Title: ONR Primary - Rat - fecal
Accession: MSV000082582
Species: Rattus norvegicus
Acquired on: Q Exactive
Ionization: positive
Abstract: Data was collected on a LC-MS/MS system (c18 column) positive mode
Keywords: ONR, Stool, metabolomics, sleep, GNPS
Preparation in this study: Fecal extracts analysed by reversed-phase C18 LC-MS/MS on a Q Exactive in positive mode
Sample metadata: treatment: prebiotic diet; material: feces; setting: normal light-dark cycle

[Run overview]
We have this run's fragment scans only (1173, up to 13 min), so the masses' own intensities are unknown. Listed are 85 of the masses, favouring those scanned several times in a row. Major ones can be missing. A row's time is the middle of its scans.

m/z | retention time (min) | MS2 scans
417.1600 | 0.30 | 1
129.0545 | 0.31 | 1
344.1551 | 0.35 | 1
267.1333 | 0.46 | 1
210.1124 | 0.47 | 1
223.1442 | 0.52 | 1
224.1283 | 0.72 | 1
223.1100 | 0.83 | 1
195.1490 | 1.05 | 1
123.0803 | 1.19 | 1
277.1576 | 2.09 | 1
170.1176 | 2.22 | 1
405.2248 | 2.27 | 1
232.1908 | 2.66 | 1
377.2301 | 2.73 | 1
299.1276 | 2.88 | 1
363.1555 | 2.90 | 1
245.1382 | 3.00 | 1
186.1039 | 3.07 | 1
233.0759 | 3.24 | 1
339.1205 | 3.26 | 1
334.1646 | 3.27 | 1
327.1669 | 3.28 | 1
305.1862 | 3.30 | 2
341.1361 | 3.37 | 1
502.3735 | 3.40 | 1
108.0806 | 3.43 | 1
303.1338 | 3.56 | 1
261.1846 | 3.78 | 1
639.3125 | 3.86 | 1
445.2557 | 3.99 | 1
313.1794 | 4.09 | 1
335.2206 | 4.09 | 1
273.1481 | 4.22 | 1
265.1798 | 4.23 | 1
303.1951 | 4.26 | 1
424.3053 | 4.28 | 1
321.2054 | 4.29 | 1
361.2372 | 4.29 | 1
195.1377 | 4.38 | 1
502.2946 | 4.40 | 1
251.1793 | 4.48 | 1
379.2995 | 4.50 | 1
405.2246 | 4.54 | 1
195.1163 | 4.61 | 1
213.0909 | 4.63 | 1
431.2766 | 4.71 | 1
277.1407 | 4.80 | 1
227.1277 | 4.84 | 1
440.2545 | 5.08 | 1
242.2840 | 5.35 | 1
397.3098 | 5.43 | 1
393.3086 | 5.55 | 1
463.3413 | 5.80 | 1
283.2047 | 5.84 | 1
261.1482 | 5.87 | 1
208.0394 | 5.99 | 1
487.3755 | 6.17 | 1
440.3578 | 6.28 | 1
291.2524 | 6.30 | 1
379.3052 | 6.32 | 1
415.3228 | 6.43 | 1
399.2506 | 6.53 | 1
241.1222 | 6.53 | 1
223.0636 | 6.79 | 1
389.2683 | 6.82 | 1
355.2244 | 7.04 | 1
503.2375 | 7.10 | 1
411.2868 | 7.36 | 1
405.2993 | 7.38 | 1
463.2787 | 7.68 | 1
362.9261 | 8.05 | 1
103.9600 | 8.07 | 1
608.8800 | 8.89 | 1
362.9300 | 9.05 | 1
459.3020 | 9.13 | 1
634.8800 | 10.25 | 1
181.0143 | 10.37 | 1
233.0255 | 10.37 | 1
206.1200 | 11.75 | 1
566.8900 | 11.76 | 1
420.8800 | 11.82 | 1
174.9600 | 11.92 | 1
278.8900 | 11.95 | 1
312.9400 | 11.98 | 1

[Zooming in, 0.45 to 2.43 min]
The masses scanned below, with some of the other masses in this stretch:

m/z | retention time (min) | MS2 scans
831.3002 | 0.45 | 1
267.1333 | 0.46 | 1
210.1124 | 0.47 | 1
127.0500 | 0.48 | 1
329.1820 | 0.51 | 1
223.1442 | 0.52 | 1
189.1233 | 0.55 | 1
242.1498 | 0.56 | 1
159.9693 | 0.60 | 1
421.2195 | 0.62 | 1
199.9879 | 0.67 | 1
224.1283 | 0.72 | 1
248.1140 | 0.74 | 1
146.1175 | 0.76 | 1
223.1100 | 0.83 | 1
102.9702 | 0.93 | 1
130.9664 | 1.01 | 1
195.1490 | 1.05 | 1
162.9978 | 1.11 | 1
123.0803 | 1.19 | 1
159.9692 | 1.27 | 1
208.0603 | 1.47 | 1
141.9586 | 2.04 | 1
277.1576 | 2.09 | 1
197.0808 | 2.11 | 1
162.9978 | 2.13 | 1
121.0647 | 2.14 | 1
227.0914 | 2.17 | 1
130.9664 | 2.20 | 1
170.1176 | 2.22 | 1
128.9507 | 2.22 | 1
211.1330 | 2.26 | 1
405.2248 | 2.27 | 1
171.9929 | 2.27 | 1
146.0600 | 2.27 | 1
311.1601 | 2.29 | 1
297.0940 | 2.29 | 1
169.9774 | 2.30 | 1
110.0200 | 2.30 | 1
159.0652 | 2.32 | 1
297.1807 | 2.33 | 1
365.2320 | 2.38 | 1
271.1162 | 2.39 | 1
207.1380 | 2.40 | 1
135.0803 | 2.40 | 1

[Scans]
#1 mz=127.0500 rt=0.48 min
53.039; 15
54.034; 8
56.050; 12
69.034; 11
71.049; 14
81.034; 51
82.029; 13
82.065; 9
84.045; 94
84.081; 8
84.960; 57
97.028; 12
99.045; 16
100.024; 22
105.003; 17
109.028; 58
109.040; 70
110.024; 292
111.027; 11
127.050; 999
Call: C5H6N2O2, [M+H]+: Thymine or an isomer (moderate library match). Cc1c[nH]c(=O)[nH]c1=O. Class: Organoheterocyclic compounds / Diazines.
Annotated peaks: 54.034 C3H4N+ loss of C2H3NO2 | 56.050 C3H6N+ loss of C2HNO2 | 82.029 C4H4NO+ loss of CH3NO | 84.045 C4H6NO+ loss of HNCO | 109.040 C5H5N2O+ loss of H2O | 110.024 C5H4NO2+ loss of NH3 | 127.050 C5H7N2O2+ (precursor)

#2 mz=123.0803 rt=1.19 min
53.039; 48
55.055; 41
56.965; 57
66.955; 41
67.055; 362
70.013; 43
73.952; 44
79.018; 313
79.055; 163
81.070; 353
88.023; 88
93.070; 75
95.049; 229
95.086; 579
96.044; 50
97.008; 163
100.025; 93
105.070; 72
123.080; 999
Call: C8H11O+; most likely C8H10O as [M+H]+. No structure assigned. (p = 0.85).
Annotated peaks: 53.039 C4H5+ loss of C4H6O | 55.055 C4H7+ loss of C4H4O | 67.055 C5H7+ loss of C3H4O | 79.018 C5H3O+ loss of C3H8 | 79.055 C6H7+ loss of C2H4O | 81.070 C6H9+ loss of C2H2O | 93.070 C7H9+ loss of CH2O | 95.049 C6H7O+ loss of C2H4 | 95.086 C7H11+ loss of CO | 105.070 C8H9+ loss of H2O | 123.080 C8H11O+ (precursor)

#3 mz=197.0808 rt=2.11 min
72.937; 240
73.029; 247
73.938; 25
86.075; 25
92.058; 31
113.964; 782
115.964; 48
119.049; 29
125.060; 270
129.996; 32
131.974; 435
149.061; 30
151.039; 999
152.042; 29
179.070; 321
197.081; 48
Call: C10H13O4+; most likely C10H12O4 as [M+H]+. No structure assigned. (p = 0.91). Likely class: Organooxygen compounds.
Chance of each structure for C10H12O4 [M+H]+: beta-Hydroxypropiovanillone, COc1cc(C(=O)CCO)ccc1O, p=0.35 | 3-hydroxy-1-(3-hydroxy-4-methoxyphenyl)propan-1-one, COc1ccc(C(=O)CCO)cc1O, p=0.04 | something else, p=0.61
Annotated peaks: 73.029 C3H5O2+ | 125.060 C7H9O2+ loss of C3H4O2 | 151.039 C8H7O3+ loss of C2H6O | 179.070 C10H11O3+ loss of H2O | 197.081 C10H13O4+ (precursor)

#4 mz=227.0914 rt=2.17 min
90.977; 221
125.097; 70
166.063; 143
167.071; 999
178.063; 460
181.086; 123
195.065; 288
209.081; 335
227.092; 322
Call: C11H15O5+; most likely C11H14O5 as [M+H]+. No structure assigned. (p = 0.77).
Annotated peaks: 125.097 C8H13O+ | 166.063 C9H10O3+• | 167.071 C9H11O3+ loss of C2H4O2 | 178.063 C10H10O3+• | 181.086 C10H13O3+ loss of CH2O2 | 195.065 C10H11O4+ loss of CH4O | 209.081 C11H13O4+ loss of H2O | 227.092 C11H15O5+ (precursor)

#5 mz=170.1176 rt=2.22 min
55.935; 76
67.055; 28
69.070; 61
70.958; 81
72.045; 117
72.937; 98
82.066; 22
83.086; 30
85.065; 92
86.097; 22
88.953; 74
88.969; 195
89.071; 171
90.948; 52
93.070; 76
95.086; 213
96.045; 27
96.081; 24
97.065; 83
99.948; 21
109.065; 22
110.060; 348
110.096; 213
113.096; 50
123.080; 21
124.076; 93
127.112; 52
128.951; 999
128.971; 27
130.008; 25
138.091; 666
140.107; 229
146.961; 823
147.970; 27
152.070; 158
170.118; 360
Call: C9H16NO2+; most likely C9H15NO2 as [M+H]+. No structure assigned.

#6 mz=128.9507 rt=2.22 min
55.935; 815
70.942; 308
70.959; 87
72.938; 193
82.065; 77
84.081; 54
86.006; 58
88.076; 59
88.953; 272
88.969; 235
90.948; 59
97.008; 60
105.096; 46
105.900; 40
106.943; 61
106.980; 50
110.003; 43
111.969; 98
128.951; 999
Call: Reads as inorganic or metal-containing ion. (p = 0.80)

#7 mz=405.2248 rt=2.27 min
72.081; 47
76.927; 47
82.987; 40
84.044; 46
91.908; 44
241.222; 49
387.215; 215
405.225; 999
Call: Tentative composition C21H34NaO6+.

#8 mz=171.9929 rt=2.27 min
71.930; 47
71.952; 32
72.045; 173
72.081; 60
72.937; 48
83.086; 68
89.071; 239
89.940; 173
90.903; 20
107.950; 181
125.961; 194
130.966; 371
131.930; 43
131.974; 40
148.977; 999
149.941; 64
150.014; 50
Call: Reads as inorganic or metal-containing ion. (p = 0.80)

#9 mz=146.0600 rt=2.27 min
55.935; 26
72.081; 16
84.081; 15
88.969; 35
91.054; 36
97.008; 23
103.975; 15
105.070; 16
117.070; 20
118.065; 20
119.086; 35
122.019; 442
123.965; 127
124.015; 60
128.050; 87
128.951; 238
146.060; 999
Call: Tentative composition C9H8NO+.

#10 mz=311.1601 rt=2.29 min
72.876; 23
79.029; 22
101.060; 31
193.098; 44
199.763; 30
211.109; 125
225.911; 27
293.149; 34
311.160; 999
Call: C15H23N2O5+; most likely C15H22N2O5 as [M+H]+. No structure assigned. A better scan would help confirm this. (p = 0.82).
Annotated peaks: 79.029 C4H3N2+ | 101.060 C5H9O2+ | 193.098 C10H13N2O2+ | 211.109 C10H15N2O3+ | 293.149 C15H21N2O4+ loss of H2O | 311.160 C15H23N2O5+ (precursor)

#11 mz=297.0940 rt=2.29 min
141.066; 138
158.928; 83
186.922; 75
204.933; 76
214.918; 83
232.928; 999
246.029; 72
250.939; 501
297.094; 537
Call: Reads as inorganic or metal-containing ion. (p = 0.80)

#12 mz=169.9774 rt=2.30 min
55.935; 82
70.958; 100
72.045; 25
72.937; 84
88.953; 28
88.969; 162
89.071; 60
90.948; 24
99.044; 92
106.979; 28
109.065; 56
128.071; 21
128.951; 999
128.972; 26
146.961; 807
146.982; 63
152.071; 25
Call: Reads as inorganic or metal-containing ion. (p = 0.80)

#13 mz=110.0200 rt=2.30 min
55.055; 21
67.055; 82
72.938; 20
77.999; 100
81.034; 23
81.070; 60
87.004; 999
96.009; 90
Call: Reads as inorganic or metal-containing ion. A better scan would help confirm this. (p = 0.90)

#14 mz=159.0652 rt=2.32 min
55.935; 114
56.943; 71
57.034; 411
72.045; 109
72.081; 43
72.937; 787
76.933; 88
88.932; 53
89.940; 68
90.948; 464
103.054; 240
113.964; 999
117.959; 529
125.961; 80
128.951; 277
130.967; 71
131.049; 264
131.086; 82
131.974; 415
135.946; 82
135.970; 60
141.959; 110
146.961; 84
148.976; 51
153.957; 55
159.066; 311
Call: Tentative composition C7H11O4+. A better scan would help confirm this. Some main peaks are unassigned, so the spectrum may be mixed.

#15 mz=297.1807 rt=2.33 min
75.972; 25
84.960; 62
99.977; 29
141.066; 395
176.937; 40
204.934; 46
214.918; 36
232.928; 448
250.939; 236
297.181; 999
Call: Reads as inorganic or metal-containing ion. A better scan would help confirm this. (p = 0.69)

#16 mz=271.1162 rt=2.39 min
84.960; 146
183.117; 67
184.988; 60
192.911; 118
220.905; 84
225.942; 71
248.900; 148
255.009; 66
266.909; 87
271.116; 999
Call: Reads as inorganic or metal-containing ion. A better scan would help confirm this. (p = 0.73)

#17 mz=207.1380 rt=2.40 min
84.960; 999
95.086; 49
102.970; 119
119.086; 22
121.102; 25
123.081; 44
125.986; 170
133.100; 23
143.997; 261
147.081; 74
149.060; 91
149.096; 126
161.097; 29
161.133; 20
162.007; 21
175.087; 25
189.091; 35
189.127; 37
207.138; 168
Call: Composition C13H19O2+; not identified further. A better scan would help confirm this. Some main peaks are unassigned, so the spectrum may be mixed.

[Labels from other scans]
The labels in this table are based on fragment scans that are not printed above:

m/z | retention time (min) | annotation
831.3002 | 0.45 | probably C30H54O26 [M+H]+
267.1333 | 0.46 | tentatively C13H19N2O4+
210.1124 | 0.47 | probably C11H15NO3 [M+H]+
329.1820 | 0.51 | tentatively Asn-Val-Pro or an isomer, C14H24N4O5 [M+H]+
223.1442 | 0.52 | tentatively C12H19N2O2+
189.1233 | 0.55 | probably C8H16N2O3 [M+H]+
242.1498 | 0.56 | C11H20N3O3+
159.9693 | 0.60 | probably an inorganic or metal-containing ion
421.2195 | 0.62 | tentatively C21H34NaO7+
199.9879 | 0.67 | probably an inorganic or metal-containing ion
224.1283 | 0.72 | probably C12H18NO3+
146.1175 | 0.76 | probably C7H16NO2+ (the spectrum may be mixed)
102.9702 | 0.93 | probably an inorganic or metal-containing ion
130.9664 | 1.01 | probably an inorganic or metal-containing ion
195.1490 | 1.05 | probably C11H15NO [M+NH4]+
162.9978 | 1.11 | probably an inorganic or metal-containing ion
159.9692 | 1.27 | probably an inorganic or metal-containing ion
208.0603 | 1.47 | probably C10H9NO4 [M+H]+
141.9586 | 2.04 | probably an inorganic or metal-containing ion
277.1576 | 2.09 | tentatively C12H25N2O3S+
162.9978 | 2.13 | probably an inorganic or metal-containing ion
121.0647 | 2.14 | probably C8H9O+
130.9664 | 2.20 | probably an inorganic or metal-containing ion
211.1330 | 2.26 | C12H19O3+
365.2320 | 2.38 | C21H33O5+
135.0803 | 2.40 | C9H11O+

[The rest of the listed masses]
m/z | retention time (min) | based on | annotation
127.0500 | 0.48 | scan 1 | tentatively Thymine or an isomer, C5H6N2O2 [M+H]+
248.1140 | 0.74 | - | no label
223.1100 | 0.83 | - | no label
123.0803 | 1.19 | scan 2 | probably C8H10O [M+H]+
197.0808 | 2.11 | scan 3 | probably C10H12O4 [M+H]+
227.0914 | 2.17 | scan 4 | probably C11H14O5 [M+H]+
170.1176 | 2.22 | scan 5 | probably C9H15NO2 [M+H]+
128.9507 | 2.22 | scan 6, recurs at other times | probably an inorganic or metal-containing ion (perhaps background, or a peak's tail)
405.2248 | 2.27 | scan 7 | tentatively C21H34NaO6+
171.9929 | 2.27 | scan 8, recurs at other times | probably an inorganic or metal-containing ion (perhaps background, or a peak's tail)
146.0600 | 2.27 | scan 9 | tentatively C9H8NO+
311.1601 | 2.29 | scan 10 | probably C15H22N2O5 [M+H]+
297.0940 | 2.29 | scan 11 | probably an inorganic or metal-containing ion
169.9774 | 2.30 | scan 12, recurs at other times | probably an inorganic or metal-containing ion (perhaps background, or a peak's tail)
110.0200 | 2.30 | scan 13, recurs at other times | probably an inorganic or metal-containing ion (perhaps background, or a peak's tail)
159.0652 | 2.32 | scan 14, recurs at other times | tentatively C7H11O4+ (the spectrum may be mixed) (perhaps background, or a peak's tail)
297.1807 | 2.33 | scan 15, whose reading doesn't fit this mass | no label
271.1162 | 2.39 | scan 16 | probably an inorganic or metal-containing ion
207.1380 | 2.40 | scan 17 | probably C13H19O2+ (the spectrum may be mixed)